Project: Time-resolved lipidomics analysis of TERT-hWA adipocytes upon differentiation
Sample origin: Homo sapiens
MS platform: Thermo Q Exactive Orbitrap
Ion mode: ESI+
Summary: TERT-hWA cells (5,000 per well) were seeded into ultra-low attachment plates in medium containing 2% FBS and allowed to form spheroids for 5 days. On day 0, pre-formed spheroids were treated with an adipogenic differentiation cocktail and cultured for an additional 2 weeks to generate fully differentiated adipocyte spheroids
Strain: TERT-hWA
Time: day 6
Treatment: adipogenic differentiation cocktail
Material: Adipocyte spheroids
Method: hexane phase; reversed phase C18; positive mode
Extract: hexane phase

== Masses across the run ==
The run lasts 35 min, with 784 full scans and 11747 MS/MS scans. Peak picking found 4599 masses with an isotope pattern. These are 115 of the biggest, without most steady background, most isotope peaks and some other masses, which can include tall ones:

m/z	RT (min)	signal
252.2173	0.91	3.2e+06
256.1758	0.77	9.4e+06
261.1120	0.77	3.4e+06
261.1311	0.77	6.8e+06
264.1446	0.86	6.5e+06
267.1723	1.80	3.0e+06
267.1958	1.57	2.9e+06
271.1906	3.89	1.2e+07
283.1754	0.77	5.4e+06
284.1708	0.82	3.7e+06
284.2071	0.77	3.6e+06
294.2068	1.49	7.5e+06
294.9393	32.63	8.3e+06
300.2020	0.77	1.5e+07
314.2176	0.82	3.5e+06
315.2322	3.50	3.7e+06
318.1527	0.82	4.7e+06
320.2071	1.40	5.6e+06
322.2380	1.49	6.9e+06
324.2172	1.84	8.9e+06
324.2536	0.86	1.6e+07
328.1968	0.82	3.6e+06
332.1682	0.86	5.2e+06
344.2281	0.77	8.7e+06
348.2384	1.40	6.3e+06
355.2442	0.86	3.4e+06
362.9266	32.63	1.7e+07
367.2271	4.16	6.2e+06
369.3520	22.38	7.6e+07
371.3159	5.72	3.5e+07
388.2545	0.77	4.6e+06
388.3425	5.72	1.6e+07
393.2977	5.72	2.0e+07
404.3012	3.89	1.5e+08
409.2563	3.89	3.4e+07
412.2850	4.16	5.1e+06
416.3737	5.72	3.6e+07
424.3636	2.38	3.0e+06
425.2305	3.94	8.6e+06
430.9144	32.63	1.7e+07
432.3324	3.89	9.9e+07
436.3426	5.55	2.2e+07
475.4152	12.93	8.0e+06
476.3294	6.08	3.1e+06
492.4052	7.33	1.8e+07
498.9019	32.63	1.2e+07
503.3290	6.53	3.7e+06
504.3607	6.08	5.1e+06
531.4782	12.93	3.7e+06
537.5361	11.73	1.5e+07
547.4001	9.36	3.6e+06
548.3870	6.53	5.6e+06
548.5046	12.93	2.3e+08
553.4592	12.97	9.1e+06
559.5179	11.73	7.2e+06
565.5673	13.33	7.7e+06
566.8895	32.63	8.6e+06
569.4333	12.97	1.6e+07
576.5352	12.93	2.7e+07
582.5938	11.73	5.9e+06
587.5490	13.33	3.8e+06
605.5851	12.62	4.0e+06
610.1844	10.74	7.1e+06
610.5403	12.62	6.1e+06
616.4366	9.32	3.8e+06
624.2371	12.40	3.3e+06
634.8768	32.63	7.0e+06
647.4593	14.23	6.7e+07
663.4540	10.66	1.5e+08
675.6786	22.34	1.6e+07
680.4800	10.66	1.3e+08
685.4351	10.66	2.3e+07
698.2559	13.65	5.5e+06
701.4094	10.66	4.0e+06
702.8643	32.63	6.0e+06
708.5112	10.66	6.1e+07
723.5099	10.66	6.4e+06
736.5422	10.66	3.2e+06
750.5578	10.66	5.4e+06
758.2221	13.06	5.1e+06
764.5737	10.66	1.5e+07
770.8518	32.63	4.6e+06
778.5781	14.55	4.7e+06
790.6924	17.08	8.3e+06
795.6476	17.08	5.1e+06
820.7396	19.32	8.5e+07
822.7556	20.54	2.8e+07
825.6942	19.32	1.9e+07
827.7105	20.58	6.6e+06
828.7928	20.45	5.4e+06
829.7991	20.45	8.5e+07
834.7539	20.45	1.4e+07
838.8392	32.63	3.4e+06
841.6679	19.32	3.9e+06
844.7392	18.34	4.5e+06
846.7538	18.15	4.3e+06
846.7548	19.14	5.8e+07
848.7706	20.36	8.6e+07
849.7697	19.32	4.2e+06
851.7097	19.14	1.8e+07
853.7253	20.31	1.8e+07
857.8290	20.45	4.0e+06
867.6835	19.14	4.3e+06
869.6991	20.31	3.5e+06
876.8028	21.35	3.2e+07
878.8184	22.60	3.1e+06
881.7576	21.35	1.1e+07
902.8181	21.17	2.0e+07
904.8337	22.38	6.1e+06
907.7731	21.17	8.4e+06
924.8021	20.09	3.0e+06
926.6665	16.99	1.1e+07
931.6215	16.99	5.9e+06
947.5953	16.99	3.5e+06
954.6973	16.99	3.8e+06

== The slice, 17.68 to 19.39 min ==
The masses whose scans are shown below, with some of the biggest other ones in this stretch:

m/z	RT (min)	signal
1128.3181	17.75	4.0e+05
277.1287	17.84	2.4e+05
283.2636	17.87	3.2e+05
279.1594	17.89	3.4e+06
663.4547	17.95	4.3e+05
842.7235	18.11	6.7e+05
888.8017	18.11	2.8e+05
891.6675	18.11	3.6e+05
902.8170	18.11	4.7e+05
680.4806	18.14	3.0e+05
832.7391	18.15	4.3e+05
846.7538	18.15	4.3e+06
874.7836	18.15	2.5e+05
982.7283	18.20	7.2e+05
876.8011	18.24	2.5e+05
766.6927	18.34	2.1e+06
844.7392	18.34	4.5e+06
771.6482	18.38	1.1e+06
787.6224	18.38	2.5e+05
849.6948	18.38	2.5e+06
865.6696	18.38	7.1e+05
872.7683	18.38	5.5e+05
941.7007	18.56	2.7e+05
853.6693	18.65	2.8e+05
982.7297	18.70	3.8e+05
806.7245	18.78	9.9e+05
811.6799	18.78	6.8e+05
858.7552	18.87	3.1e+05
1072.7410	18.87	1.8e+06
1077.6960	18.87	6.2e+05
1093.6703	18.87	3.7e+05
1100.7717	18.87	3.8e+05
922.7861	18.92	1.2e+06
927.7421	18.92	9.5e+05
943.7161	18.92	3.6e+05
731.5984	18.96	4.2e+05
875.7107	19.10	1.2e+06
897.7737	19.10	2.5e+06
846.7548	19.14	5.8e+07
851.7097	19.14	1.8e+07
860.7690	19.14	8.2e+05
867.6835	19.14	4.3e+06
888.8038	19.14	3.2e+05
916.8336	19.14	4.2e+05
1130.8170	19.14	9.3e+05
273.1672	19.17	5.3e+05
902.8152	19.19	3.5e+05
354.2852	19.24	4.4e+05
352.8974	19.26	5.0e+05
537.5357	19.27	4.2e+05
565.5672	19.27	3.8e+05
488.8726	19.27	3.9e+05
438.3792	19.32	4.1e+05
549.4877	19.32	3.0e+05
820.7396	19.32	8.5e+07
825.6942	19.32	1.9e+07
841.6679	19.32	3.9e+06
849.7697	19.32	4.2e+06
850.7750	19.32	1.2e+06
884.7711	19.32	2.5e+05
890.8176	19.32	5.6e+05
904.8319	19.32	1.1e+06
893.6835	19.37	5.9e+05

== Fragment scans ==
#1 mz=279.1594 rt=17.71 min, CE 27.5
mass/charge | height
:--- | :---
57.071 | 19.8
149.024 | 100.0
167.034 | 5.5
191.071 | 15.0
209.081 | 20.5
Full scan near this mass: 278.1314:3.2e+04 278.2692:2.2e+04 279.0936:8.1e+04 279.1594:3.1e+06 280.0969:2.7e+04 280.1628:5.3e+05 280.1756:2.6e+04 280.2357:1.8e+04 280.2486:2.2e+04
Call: Ion C16H23O4+, likely [M+H]+ of C16H22O4; structure open. (p = 0.96).
Candidates for C16H22O4 [M+H]+, with the chance of each:
- 2-O-pentan-2-yl 1-O-propyl benzene-1,2-dicarboxylate, CCCOC(=O)c1ccccc1C(=O)OC(C)CCC (0.06)
- Dibutyl phthalate, CCCCOC(=O)c1ccccc1C(=O)OCCCC (0.04)
- Diisobutyl phthalate, CC(C)COC(=O)c1ccccc1C(=O)OCC(C)C (0.03)
- other (0.87)
Peak assignments:
- 57.071 = C4H9+
- 149.024 = C8H5O3+
- 167.034 = C8H7O4+
- 191.071 = C11H11O3+ (loss of C5H12O)
- 209.081 = C11H13O4+ (loss of C5H10)

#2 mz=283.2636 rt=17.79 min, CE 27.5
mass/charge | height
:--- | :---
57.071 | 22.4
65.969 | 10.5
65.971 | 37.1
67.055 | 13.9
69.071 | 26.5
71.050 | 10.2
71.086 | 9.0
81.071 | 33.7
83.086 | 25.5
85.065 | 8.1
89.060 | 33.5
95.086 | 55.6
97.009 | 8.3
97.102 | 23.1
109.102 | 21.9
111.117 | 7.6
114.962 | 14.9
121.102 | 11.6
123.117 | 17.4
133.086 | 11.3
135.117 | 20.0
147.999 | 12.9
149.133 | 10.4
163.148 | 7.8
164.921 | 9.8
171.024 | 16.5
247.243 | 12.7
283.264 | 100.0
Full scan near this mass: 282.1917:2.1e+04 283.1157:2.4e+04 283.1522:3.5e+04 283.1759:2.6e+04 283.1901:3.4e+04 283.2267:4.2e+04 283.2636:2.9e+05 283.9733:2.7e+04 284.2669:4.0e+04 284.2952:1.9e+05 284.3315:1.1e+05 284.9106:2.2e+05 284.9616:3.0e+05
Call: Ion C18H35O2+, likely [M+H]+ of C18H34O2; structure open. (p = 0.91).
Peak assignments:
- 57.071 = C4H9+
- 67.055 = C5H7+
- 69.071 = C5H9+
- 71.050 = C4H7O+
- 71.086 = C5H11+
- 81.071 = C6H9+
- 83.086 = C6H11+
- 85.065 = C5H9O+
- 95.086 = C7H11+
- 97.102 = C7H13+
- 109.102 = C8H13+
- 111.117 = C8H15+
- 121.102 = C9H13+
- 123.117 = C9H15+
- 135.117 = C10H15+
- 149.133 = C11H17+
- 247.243 = C18H31+ (loss of 2 H2O)
- 283.264 = precursor

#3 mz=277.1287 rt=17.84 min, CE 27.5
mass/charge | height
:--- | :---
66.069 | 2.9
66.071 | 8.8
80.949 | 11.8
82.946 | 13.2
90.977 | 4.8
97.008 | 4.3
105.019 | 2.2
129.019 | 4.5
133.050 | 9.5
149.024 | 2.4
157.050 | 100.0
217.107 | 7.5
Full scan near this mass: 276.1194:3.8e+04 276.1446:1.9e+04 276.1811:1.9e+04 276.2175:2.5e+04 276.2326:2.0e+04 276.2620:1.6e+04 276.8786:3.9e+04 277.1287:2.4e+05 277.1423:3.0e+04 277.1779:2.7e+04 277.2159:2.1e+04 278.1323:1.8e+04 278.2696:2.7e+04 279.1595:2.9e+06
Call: [M+H]+ of C12H20O7, probably Triethyl citrate, CCOC(=O)CC(O)(CC(=O)OCC)C(=O)OCC. (p = 0.86). Class: Carboxylic acids and derivatives.
Candidates for C12H20O7 [M+H]+, with the chance of each:
- Triethyl citrate, CCOC(=O)CC(O)(CC(=O)OCC)C(=O)OCC (0.86)
- other (0.14)
Peak assignments:
- 129.019 = C5H5O4+
- 133.050 = C5H9O4+
- 157.050 = C7H9O4+
- 217.107 = C10H17O5+ (loss of C2H4O2)

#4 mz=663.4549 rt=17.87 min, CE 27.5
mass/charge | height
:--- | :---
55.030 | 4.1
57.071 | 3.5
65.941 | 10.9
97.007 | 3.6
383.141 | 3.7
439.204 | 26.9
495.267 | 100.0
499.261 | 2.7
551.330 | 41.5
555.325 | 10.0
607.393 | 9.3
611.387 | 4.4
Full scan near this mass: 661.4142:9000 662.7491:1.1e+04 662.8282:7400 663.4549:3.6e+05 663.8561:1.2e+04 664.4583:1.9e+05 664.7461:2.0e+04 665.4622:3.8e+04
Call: Level 2: Tris(2,4-di-tert-butylphenyl)phosphate | C42H63O4P | [M+H]+ | CC(C)(C)c1ccc(OP(=O)(Oc2ccc(C(C)(C)C)cc2C(C)(C)C)Oc2ccc(C(C)(C)C)cc2C(C)(C)C)c(C(C)(C)C)c1.
Peak assignments:
- 383.141 = C22H24O4P+
- 439.204 = C26H32O4P+
- 495.267 = C30H40O4P+
- 551.330 = C34H48O4P+
- 607.393 = C38H56O4P+ (loss of C4H8)

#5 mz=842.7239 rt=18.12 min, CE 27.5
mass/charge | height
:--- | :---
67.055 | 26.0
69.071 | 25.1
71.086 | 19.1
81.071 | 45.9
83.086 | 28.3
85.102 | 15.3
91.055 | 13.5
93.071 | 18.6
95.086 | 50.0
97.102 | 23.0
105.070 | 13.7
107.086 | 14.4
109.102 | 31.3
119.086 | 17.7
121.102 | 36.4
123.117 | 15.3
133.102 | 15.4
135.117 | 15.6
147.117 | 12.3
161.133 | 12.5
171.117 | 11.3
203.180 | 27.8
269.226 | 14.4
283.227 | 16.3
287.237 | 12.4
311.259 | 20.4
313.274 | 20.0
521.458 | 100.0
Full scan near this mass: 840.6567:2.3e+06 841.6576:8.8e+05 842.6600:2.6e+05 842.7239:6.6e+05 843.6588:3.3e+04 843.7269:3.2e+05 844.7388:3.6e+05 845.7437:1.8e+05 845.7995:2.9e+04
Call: Ion C53H96NO6+, likely [M+NH4]+ of C53H92O6; structure open. This scan alone may not settle the call. (p = 0.90).
Peak assignments:
- 67.055 = C5H7+
- 69.071 = C5H9+
- 71.086 = C5H11+
- 81.071 = C6H9+
- 83.086 = C6H11+
- 85.102 = C6H13+
- 91.055 = C7H7+
- 93.071 = C7H9+
- 95.086 = C7H11+
- 97.102 = C7H13+
- 105.070 = C8H9+
- 107.086 = C8H11+
- 109.102 = C8H13+
- 119.086 = C9H11+
- 121.102 = C9H13+
- 123.117 = C9H15+
- 133.102 = C10H13+
- 135.117 = C10H15+
- 147.117 = C11H15+
- 161.133 = C12H17+
- 171.117 = C13H15+
- 203.180 = C15H23+
- 283.227 = C17H31O3+
- 287.237 = C20H31O+
- 311.259 = C19H35O3+
- 313.274 = C19H37O3+
- 521.458 = C33H61O4+

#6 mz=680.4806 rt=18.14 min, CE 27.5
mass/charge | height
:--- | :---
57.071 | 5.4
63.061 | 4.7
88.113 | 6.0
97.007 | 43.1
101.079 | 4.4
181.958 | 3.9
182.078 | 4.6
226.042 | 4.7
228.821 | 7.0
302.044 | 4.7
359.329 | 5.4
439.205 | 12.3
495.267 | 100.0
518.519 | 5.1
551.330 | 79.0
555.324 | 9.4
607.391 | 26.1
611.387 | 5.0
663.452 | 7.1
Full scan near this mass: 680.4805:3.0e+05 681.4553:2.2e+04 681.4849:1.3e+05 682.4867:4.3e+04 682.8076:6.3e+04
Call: Ion formula probably C42H67NO4P+. (p = 0.64).
Peak assignments:
- 57.071 = C4H9+
- 439.205 = C26H32O4P+
- 495.267 = C30H40O4P+
- 551.330 = C34H48O4P+

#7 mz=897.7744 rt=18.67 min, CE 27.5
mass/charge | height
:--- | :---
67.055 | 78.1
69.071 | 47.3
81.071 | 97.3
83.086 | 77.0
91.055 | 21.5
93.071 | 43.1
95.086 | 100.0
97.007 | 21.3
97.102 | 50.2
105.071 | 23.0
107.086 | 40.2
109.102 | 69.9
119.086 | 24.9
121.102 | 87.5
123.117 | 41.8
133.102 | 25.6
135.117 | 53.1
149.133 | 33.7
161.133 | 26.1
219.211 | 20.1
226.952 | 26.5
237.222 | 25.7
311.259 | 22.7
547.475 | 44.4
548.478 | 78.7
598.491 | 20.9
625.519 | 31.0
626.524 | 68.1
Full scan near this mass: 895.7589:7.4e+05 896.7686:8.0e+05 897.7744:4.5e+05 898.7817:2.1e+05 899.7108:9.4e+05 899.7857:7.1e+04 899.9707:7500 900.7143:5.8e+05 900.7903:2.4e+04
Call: Ion formula probably C57H102NO6+.

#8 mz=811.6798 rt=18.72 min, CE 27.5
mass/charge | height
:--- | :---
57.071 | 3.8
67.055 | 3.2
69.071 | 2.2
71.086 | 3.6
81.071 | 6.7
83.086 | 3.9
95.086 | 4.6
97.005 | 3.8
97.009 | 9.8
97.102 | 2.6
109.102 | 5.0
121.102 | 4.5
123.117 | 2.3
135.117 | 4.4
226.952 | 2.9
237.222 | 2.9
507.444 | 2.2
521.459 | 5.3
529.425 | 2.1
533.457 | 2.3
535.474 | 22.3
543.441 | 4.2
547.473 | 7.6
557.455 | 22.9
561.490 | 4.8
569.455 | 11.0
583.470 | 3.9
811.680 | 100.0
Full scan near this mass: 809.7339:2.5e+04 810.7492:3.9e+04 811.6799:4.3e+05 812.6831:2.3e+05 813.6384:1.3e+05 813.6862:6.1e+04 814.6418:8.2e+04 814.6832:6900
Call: Ion C50H92NaO6+, likely [M+Na]+ of C50H92O6; structure open. (p = 0.92).
Peak assignments:
- 57.071 = C4H9+
- 67.055 = C5H7+
- 69.071 = C5H9+
- 71.086 = C5H11+
- 81.071 = C6H9+
- 83.086 = C6H11+
- 95.086 = C7H11+
- 97.102 = C7H13+
- 109.102 = C8H13+
- 121.102 = C9H13+
- 123.117 = C9H15+
- 135.117 = C10H15+
- 237.222 = C16H29O+
- 507.444 = C32H59O4+
- 521.459 = C33H61O4+
- 529.425 = C32H58NaO4+
- 533.457 = C32H62NaO4+
- 543.441 = C33H60NaO4+
- 557.455 = C34H62NaO4+
- 569.455 = C35H62NaO4+
- 811.680 = precursor

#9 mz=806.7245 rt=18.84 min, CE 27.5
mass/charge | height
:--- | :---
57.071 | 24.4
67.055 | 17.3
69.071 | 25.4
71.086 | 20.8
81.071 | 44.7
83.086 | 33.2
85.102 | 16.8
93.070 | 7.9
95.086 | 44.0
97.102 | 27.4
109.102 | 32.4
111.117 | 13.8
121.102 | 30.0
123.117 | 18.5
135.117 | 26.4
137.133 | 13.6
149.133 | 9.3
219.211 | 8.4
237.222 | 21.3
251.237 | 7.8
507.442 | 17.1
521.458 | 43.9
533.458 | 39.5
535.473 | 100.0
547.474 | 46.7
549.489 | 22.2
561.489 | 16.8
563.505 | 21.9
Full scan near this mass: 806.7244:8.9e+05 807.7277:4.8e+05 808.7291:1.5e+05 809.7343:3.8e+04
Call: Comes out with scan 8, and the two masses fit one molecule, C50H92O6, as [M+Na]+ there and [M+NH4]+ here. Lipid: TG 47:2 (C50H92O6, [M+NH4]+).
Peak assignments:
- 57.071 = C4H9+
- 67.055 = C5H7+
- 69.071 = C5H9+
- 71.086 = C5H11+
- 81.071 = C6H9+
- 83.086 = C6H11+
- 85.102 = C6H13+
- 93.070 = C7H9+
- 95.086 = C7H11+
- 97.102 = C7H13+
- 109.102 = C8H13+
- 111.117 = C8H15+
- 121.102 = C9H13+
- 123.117 = C9H15+
- 135.117 = C10H15+
- 137.133 = C10H17+
- 149.133 = C11H17+
- 219.211 = C16H27+
- 237.222 = C16H29O+
- 251.237 = C17H31O+
- 507.442 = C32H59O4+
- 521.458 = C33H61O4+
- 533.458 = C34H61O4+
- 535.473 = C34H63O4+
- 547.474 = C35H63O4+
- 549.489 = C35H65O4+
- 561.489 = C36H65O4+
- 563.505 = C36H67O4+

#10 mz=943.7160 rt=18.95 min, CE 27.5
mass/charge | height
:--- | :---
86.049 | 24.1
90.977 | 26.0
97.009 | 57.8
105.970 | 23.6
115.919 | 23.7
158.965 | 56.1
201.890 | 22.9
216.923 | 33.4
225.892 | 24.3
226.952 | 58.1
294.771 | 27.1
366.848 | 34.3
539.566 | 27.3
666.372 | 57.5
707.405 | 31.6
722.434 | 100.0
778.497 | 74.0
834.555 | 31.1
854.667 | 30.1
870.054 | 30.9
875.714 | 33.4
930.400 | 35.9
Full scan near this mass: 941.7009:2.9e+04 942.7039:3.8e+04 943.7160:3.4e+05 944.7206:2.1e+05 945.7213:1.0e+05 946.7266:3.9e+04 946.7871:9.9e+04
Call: The ion is C59H100KO6+. This ion alone may not settle the call. Much of the strong signal is not assigned to this ion.

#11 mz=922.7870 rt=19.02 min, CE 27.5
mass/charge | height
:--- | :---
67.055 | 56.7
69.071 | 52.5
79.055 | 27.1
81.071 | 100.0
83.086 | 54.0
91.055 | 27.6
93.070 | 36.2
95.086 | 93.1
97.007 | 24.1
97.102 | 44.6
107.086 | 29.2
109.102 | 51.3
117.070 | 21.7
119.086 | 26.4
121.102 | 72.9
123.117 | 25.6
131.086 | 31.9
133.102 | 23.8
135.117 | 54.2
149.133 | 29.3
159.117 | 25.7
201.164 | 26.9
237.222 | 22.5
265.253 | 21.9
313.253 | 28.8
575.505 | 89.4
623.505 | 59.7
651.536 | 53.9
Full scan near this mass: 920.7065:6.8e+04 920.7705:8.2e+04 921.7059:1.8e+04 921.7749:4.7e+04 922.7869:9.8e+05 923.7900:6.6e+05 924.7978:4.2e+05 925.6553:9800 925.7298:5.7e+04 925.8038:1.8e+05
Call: Appears at about the same time as scan 10, and the two masses fit one molecule, C59H100O6, as [M+K]+ there and [M+NH4]+ here. Lipid: TG 56:7 (C59H100O6, [M+NH4]+).
Peak assignments:
- 67.055 = C5H7+
- 69.071 = C5H9+
- 79.055 = C6H7+
- 81.071 = C6H9+
- 83.086 = C6H11+
- 91.055 = C7H7+
- 93.070 = C7H9+
- 95.086 = C7H11+
- 97.102 = C7H13+
- 107.086 = C8H11+
- 109.102 = C8H13+
- 117.070 = C9H9+
- 119.086 = C9H11+
- 121.102 = C9H13+
- 123.117 = C9H15+
- 131.086 = C10H11+
- 133.102 = C10H13+
- 135.117 = C10H15+
- 149.133 = C11H17+
- 159.117 = C12H15+
- 201.164 = C15H21+
- 237.222 = C16H29O+
- 265.253 = C18H33O+
- 313.253 = C22H33O+
- 575.505 = C37H67O4+
- 623.505 = C41H67O4+
- 651.536 = C43H71O4+

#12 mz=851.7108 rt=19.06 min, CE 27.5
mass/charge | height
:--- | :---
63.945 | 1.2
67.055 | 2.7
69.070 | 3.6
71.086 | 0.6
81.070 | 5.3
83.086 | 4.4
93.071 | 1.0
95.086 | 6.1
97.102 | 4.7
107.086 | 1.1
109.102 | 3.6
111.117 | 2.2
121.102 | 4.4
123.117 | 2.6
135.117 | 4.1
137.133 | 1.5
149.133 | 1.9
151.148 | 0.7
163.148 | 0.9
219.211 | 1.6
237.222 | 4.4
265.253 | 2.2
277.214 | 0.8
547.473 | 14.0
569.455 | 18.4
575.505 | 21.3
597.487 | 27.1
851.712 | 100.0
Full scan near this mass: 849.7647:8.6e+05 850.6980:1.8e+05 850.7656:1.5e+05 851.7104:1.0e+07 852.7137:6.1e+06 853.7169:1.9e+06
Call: Ion C53H96NaO6+, likely [M+Na]+ of C53H96O6; structure open. (p = 0.89). Class: Glycerolipids.
Peak assignments:
- 67.055 = C5H7+
- 69.070 = C5H9+
- 81.070 = C6H9+
- 83.086 = C6H11+
- 95.086 = C7H11+
- 97.102 = C7H13+
- 107.086 = C8H11+
- 109.102 = C8H13+
- 111.117 = C8H15+
- 121.102 = C9H13+
- 123.117 = C9H15+
- 135.117 = C10H15+
- 137.133 = C10H17+
- 149.133 = C11H17+
- 219.211 = C16H27+
- 237.222 = C16H29O+
- 265.253 = C18H33O+
- 569.455 = C35H62NaO4+
- 597.487 = C37H66NaO4+
- 851.712 = precursor

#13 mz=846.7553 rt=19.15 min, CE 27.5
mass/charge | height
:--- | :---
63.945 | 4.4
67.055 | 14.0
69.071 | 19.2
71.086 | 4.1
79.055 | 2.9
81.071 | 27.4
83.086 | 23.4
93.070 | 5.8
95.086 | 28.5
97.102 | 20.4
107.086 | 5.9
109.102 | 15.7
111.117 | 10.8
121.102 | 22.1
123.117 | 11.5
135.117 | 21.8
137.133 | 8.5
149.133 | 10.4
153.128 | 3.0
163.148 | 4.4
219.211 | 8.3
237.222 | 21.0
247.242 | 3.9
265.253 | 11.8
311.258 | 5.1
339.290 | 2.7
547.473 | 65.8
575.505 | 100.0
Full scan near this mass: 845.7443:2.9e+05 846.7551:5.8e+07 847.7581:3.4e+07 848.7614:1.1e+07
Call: Comes out with scan 12, and the two masses fit one molecule, C53H96O6, as [M+Na]+ there and [M+NH4]+ here. [M+NH4]+ of TG 50:3, C53H96O6 (rule-based lipid annotation). Only the total of carbons and double bonds is known.
Peak assignments:
- 67.055 = C5H7+
- 69.071 = C5H9+
- 71.086 = C5H11+
- 81.071 = C6H9+
- 83.086 = C6H11+
- 93.070 = C7H9+
- 95.086 = C7H11+
- 97.102 = C7H13+
- 107.086 = C8H11+
- 109.102 = C8H13+
- 111.117 = C8H15+
- 121.102 = C9H13+
- 123.117 = C9H15+
- 135.117 = C10H15+
- 137.133 = C10H17+
- 149.133 = C11H17+
- 163.148 = C12H19+
- 219.211 = C16H27+
- 237.222 = C16H29O+
- 265.253 = C18H33O+
- 311.258 = C19H35O3+
- 547.473 = C35H63O4+
- 575.505 = C37H67O4+

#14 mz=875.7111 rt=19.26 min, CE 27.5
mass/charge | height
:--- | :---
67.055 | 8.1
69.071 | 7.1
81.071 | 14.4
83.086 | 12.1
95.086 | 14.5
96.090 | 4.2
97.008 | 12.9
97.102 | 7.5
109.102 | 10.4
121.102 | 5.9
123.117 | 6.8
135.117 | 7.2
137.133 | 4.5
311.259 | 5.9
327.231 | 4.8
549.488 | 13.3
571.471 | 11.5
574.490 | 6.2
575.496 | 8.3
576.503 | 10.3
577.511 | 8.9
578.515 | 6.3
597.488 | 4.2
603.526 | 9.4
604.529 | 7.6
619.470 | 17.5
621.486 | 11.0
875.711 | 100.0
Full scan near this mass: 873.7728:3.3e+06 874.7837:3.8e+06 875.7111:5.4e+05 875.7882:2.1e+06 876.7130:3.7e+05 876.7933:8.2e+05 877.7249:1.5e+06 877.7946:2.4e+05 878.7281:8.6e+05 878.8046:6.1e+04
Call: Ion formula probably C55H96NaO6+. This scan alone may not settle the call. (p = 0.88) The spectrum may be mixed.
Peak assignments:
- 67.055 = C5H7+
- 69.071 = C5H9+
- 81.071 = C6H9+
- 83.086 = C6H11+
- 95.086 = C7H11+
- 97.102 = C7H13+
- 109.102 = C8H13+
- 121.102 = C9H13+
- 123.117 = C9H15+
- 135.117 = C10H15+
- 137.133 = C10H17+
- 311.259 = C19H35O3+
- 327.231 = C20H32NaO2+
- 571.471 = C35H64NaO4+
- 597.488 = C37H66NaO4+
- 875.711 = precursor

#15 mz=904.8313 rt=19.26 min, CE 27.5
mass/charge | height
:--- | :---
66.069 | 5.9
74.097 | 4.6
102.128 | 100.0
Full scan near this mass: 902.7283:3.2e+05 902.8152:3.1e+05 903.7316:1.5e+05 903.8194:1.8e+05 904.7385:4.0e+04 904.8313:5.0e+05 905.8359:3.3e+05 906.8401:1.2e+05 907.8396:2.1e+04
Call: Ion formula probably C57H110NO6+. This scan alone may not settle the call. (p = 0.79)

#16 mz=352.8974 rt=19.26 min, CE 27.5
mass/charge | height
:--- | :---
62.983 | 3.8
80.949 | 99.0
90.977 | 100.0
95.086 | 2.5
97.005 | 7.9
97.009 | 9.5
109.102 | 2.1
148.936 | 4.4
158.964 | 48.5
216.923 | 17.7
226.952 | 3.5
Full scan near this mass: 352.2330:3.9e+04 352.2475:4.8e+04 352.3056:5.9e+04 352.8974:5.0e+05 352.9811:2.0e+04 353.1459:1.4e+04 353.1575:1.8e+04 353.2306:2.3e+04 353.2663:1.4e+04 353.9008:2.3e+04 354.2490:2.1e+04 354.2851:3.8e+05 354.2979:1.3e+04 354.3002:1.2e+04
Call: Likely inorganic or metal-containing ion. (p = 0.80)

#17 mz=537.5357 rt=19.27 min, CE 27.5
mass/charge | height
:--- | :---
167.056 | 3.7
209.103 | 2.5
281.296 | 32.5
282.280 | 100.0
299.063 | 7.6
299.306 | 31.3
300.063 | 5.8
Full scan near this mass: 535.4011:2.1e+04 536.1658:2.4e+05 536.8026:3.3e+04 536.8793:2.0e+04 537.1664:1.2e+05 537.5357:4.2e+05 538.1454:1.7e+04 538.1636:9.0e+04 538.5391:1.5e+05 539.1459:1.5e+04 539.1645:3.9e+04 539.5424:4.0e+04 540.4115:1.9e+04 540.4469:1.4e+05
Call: Likely N-[2-(hexadecanoylamino)ethyl]hexadecanamide, CCCCCCCCCCCCCCCC(=O)NCCNC(=O)CCCCCCCCCCCCCCC or a close isomer (C34H68N2O2, [M+H]+). (p = 0.73).
Peak assignments:
- 281.296 = C18H37N2+
- 282.280 = C18H36NO+
- 299.306 = C18H39N2O+

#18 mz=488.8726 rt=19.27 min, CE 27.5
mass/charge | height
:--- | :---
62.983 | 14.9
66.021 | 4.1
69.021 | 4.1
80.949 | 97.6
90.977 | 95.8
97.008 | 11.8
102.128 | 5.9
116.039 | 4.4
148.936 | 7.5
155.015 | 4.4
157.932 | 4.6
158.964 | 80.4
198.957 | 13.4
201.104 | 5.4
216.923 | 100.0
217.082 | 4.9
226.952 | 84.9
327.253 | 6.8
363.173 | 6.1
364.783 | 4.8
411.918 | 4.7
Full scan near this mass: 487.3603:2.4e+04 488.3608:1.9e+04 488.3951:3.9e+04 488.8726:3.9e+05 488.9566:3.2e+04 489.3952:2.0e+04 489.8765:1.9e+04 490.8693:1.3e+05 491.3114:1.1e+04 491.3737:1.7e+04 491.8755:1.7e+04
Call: Likely inorganic or metal-containing ion. (p = 0.80)

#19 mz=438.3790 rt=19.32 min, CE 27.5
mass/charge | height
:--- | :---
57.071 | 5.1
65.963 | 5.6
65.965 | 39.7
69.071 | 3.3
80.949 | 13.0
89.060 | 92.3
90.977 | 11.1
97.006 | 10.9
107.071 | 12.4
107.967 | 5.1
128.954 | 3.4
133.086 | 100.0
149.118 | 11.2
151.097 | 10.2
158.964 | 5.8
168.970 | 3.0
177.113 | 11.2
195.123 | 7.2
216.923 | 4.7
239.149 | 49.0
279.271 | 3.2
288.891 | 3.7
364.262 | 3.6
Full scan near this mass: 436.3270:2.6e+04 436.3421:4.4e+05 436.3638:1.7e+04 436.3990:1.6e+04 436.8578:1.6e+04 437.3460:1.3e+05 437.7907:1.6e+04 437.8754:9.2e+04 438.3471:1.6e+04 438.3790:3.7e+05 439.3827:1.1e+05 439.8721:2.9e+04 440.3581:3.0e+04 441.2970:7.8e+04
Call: Ion C23H52NO6+, likely [M+NH4]+ of C23H48O6; structure open. (p = 0.85).
Candidates for C23H48O6 [M+NH4]+, with the chance of each:
- 2-[2-[2-[2-(2-tridecoxyethoxy)ethoxy]ethoxy]ethoxy]ethanol, CCCCCCCCCCCCCOCCOCCOCCOCCOCCO (0.20)
- CCCCCCCCCCCC(C)OCCOCCOCCOCCOCCO (in silico) (0.08)
- other (0.72)
Peak assignments:
- 57.071 = C4H9+
- 107.071 = C4H11O3+
- 149.118 = C7H17O3+
- 151.097 = C6H15O4+
- 195.123 = C8H19O5+
- 239.149 = C10H23O6+

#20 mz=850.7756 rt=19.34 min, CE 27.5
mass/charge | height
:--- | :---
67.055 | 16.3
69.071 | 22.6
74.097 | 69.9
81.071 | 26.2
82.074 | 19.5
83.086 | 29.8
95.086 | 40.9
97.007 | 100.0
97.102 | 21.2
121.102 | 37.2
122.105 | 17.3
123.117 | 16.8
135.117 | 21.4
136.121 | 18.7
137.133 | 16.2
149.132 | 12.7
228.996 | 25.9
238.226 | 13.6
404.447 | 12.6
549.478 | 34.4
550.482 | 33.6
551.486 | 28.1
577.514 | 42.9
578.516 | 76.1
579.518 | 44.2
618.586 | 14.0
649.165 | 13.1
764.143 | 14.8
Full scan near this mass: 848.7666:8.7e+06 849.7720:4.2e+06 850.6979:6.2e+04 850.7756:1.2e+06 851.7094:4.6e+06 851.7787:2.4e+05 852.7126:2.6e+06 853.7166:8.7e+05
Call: Ion formula probably C53H102NO6+. What was isolated is the M+2 isotope of that ion.

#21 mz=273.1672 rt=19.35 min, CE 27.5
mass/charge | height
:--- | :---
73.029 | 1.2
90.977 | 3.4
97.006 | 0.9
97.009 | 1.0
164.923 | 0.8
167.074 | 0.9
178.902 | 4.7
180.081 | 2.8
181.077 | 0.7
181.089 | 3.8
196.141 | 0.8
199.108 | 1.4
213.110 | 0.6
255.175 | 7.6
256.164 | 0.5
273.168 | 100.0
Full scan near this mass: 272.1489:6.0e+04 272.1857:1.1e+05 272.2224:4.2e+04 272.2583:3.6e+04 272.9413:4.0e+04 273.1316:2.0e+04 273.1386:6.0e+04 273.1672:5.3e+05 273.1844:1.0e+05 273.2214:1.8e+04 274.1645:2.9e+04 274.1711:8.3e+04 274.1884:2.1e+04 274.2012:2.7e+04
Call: The ion is C12H26NaO5+. This ion alone may not settle the call.

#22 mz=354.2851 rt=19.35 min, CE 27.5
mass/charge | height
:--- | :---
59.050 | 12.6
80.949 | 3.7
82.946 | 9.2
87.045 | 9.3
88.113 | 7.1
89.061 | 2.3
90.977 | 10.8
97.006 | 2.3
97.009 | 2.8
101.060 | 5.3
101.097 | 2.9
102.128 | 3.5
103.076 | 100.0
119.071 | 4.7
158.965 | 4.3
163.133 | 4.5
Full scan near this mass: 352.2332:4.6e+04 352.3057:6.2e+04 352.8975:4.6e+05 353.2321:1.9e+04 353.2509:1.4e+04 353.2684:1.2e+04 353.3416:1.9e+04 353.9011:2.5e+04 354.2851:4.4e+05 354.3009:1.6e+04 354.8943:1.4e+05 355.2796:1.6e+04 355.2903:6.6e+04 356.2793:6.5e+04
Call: Tentatively CCCCOCCOCCOCOCCOCCOCCCC (C17H36O6, [M+NH4]+). (p = 0.61).
Candidates for C17H36O6 [M+NH4]+, with the chance of each:
- CCCCOCCOCCOCOCCOCCOCCCC (0.61)
- other (0.39)
Peak assignments:
- 59.050 = C3H7O+
- 87.045 = C4H7O2+
- 101.060 = C5H9O2+
- 103.076 = C5H11O2+
- 119.071 = C5H11O3+
- 163.133 = C8H19O3+

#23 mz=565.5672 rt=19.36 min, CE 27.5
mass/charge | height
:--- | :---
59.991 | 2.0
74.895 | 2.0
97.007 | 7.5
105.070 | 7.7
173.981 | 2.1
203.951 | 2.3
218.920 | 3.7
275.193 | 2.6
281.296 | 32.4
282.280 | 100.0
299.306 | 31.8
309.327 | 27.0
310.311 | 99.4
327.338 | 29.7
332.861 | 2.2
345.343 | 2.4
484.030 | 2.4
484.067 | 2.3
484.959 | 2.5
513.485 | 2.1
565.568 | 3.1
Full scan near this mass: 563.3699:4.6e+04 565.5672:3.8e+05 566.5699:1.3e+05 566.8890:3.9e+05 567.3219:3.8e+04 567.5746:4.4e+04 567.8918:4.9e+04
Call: Likely N-[2-(hexadecanoylamino)ethyl]octadecanamide, CCCCCCCCCCCCCCCCCC(=O)NCCNC(=O)CCCCCCCCCCCCCCC or a close isomer (C36H72N2O2, [M+H]+). (p = 0.72). Class: Fatty Acyls.
Peak assignments:
- 105.070 = C8H9+
- 281.296 = C18H37N2+
- 282.280 = C18H36NO+
- 299.306 = C18H39N2O+
- 310.311 = C20H40NO+
- 327.338 = C20H43N2O+
- 565.568 = precursor

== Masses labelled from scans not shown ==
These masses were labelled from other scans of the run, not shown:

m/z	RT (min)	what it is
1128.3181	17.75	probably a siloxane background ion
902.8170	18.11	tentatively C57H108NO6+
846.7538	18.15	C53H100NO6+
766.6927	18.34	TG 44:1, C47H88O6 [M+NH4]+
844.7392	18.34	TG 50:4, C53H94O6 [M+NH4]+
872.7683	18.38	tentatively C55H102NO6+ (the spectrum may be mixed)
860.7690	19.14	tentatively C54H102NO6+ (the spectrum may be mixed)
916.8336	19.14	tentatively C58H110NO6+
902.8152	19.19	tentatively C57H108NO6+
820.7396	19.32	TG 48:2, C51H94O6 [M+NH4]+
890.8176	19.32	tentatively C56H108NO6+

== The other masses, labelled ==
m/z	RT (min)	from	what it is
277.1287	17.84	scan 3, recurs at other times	likely Triethyl citrate, C12H20O7 [M+H]+, usually a lab contaminant (perhaps background, or a peak's tail)
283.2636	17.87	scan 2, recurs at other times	probably C18H34O2 [M+H]+ (perhaps background, or a peak's tail)
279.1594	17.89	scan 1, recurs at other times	probably C16H22O4 [M+H]+ (perhaps background, or a peak's tail)
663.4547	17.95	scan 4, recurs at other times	putatively Tris(2,4-di-tert-butylphenyl)phosphate, C42H63O4P [M+H]+, usually a lab contaminant (perhaps background, or a peak's tail)
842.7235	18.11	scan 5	probably C53H92O6 [M+NH4]+
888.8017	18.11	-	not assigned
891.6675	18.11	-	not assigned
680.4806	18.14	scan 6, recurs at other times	tentatively C42H67NO4P+ (perhaps background, or a peak's tail)
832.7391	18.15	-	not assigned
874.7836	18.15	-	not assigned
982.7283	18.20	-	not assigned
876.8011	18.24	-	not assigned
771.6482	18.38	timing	probably [M+Na]+ of the molecule that gives 766.6927 (TG 44:1)
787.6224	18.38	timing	probably [M+K]+ of the molecule that gives 766.6927 (TG 44:1)
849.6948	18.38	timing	probably [M+Na]+ of the molecule that gives 844.7392 (TG 50:4)
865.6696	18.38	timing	probably [M+K]+ of the molecule that gives 844.7392 (TG 50:4)
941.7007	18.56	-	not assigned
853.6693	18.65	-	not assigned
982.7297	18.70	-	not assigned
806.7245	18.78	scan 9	TG 47:2, C50H92O6 [M+NH4]+
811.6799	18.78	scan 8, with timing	probably [M+Na]+ of the molecule that gives 806.7245 (TG 47:2)
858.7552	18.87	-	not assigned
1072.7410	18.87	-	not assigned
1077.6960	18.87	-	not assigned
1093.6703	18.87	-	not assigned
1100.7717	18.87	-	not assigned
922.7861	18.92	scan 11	TG 56:7, C59H100O6 [M+NH4]+
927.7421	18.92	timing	probably [M+Na]+ of the molecule that gives 922.7861 (TG 56:7)
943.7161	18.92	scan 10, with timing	probably [M+K]+ of the molecule that gives 922.7861 (TG 56:7)
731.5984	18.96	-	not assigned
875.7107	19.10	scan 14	tentatively C55H96NaO6+ (the spectrum may be mixed)
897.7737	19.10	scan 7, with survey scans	probably an isotope peak of 896.7700
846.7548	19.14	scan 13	TG 50:3, C53H96O6 [M+NH4]+
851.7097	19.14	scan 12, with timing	probably [M+Na]+ of the molecule that gives 846.7548 (TG 50:3)
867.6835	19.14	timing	probably [M+K]+ of the molecule that gives 846.7548 (TG 50:3)
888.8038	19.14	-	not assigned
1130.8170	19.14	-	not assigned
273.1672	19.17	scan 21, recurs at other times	probably C12H26NaO5+ (perhaps background, or a peak's tail)
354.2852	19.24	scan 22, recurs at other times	tentatively CCCCOCCOCCOCOCCOCCOCCCC, C17H36O6 [M+NH4]+, usually a lab contaminant (perhaps background, or a peak's tail)
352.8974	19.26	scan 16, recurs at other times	probably an inorganic or metal-containing ion (perhaps background, or a peak's tail)
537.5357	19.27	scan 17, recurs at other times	likely N-[2-(hexadecanoylamino)ethyl]hexadecanamide or an isomer, C34H68N2O2 [M+H]+, usually a lab contaminant (perhaps background, or a peak's tail)
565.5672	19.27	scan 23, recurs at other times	likely N-[2-(hexadecanoylamino)ethyl]octadecanamide or an isomer, C36H72N2O2 [M+H]+, usually a lab contaminant (perhaps background, or a peak's tail)
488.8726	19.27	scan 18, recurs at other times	probably an inorganic or metal-containing ion (perhaps background, or a peak's tail)
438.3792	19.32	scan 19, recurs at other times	probably C23H48O6 [M+NH4]+ (perhaps background, or a peak's tail)
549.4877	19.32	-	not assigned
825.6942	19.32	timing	probably [M+Na]+ of the molecule that gives 820.7396 (TG 48:2)
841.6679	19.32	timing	probably [M+K]+ of the molecule that gives 820.7396 (TG 48:2)
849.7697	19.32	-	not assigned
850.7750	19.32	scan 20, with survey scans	probably an isotope peak of 849.7697
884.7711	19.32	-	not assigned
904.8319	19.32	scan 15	tentatively C57H110NO6+
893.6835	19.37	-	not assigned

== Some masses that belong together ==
- At 18.34 min, 3 masses probably come from one molecule, TG 50:4 (C53H94O6): 844.7392 [M+NH4]+, 849.6948 [M+Na]+ and 865.6696 [M+K]+.
- At 18.34 min, 3 masses probably come from one molecule, TG 44:1 (C47H88O6): 766.6927 [M+NH4]+, 771.6482 [M+Na]+ and 787.6224 [M+K]+.
- At 18.78 min, 2 masses probably come from one molecule, TG 47:2 (C50H92O6): 806.7245 [M+NH4]+ and 811.6799 [M+Na]+.
- At 18.92 min, 3 masses probably come from one molecule, TG 56:7 (C59H100O6): 922.7861 [M+NH4]+, 927.7421 [M+Na]+ and 943.7161 [M+K]+.
- At 19.14 min, 3 masses probably come from one molecule, TG 50:3 (C53H96O6): 846.7548 [M+NH4]+, 851.7097 [M+Na]+ and 867.6835 [M+K]+.
- At 19.32 min, 3 masses probably come from one molecule, TG 48:2 (C51H94O6): 820.7396 [M+NH4]+, 825.6942 [M+Na]+ and 841.6679 [M+K]+.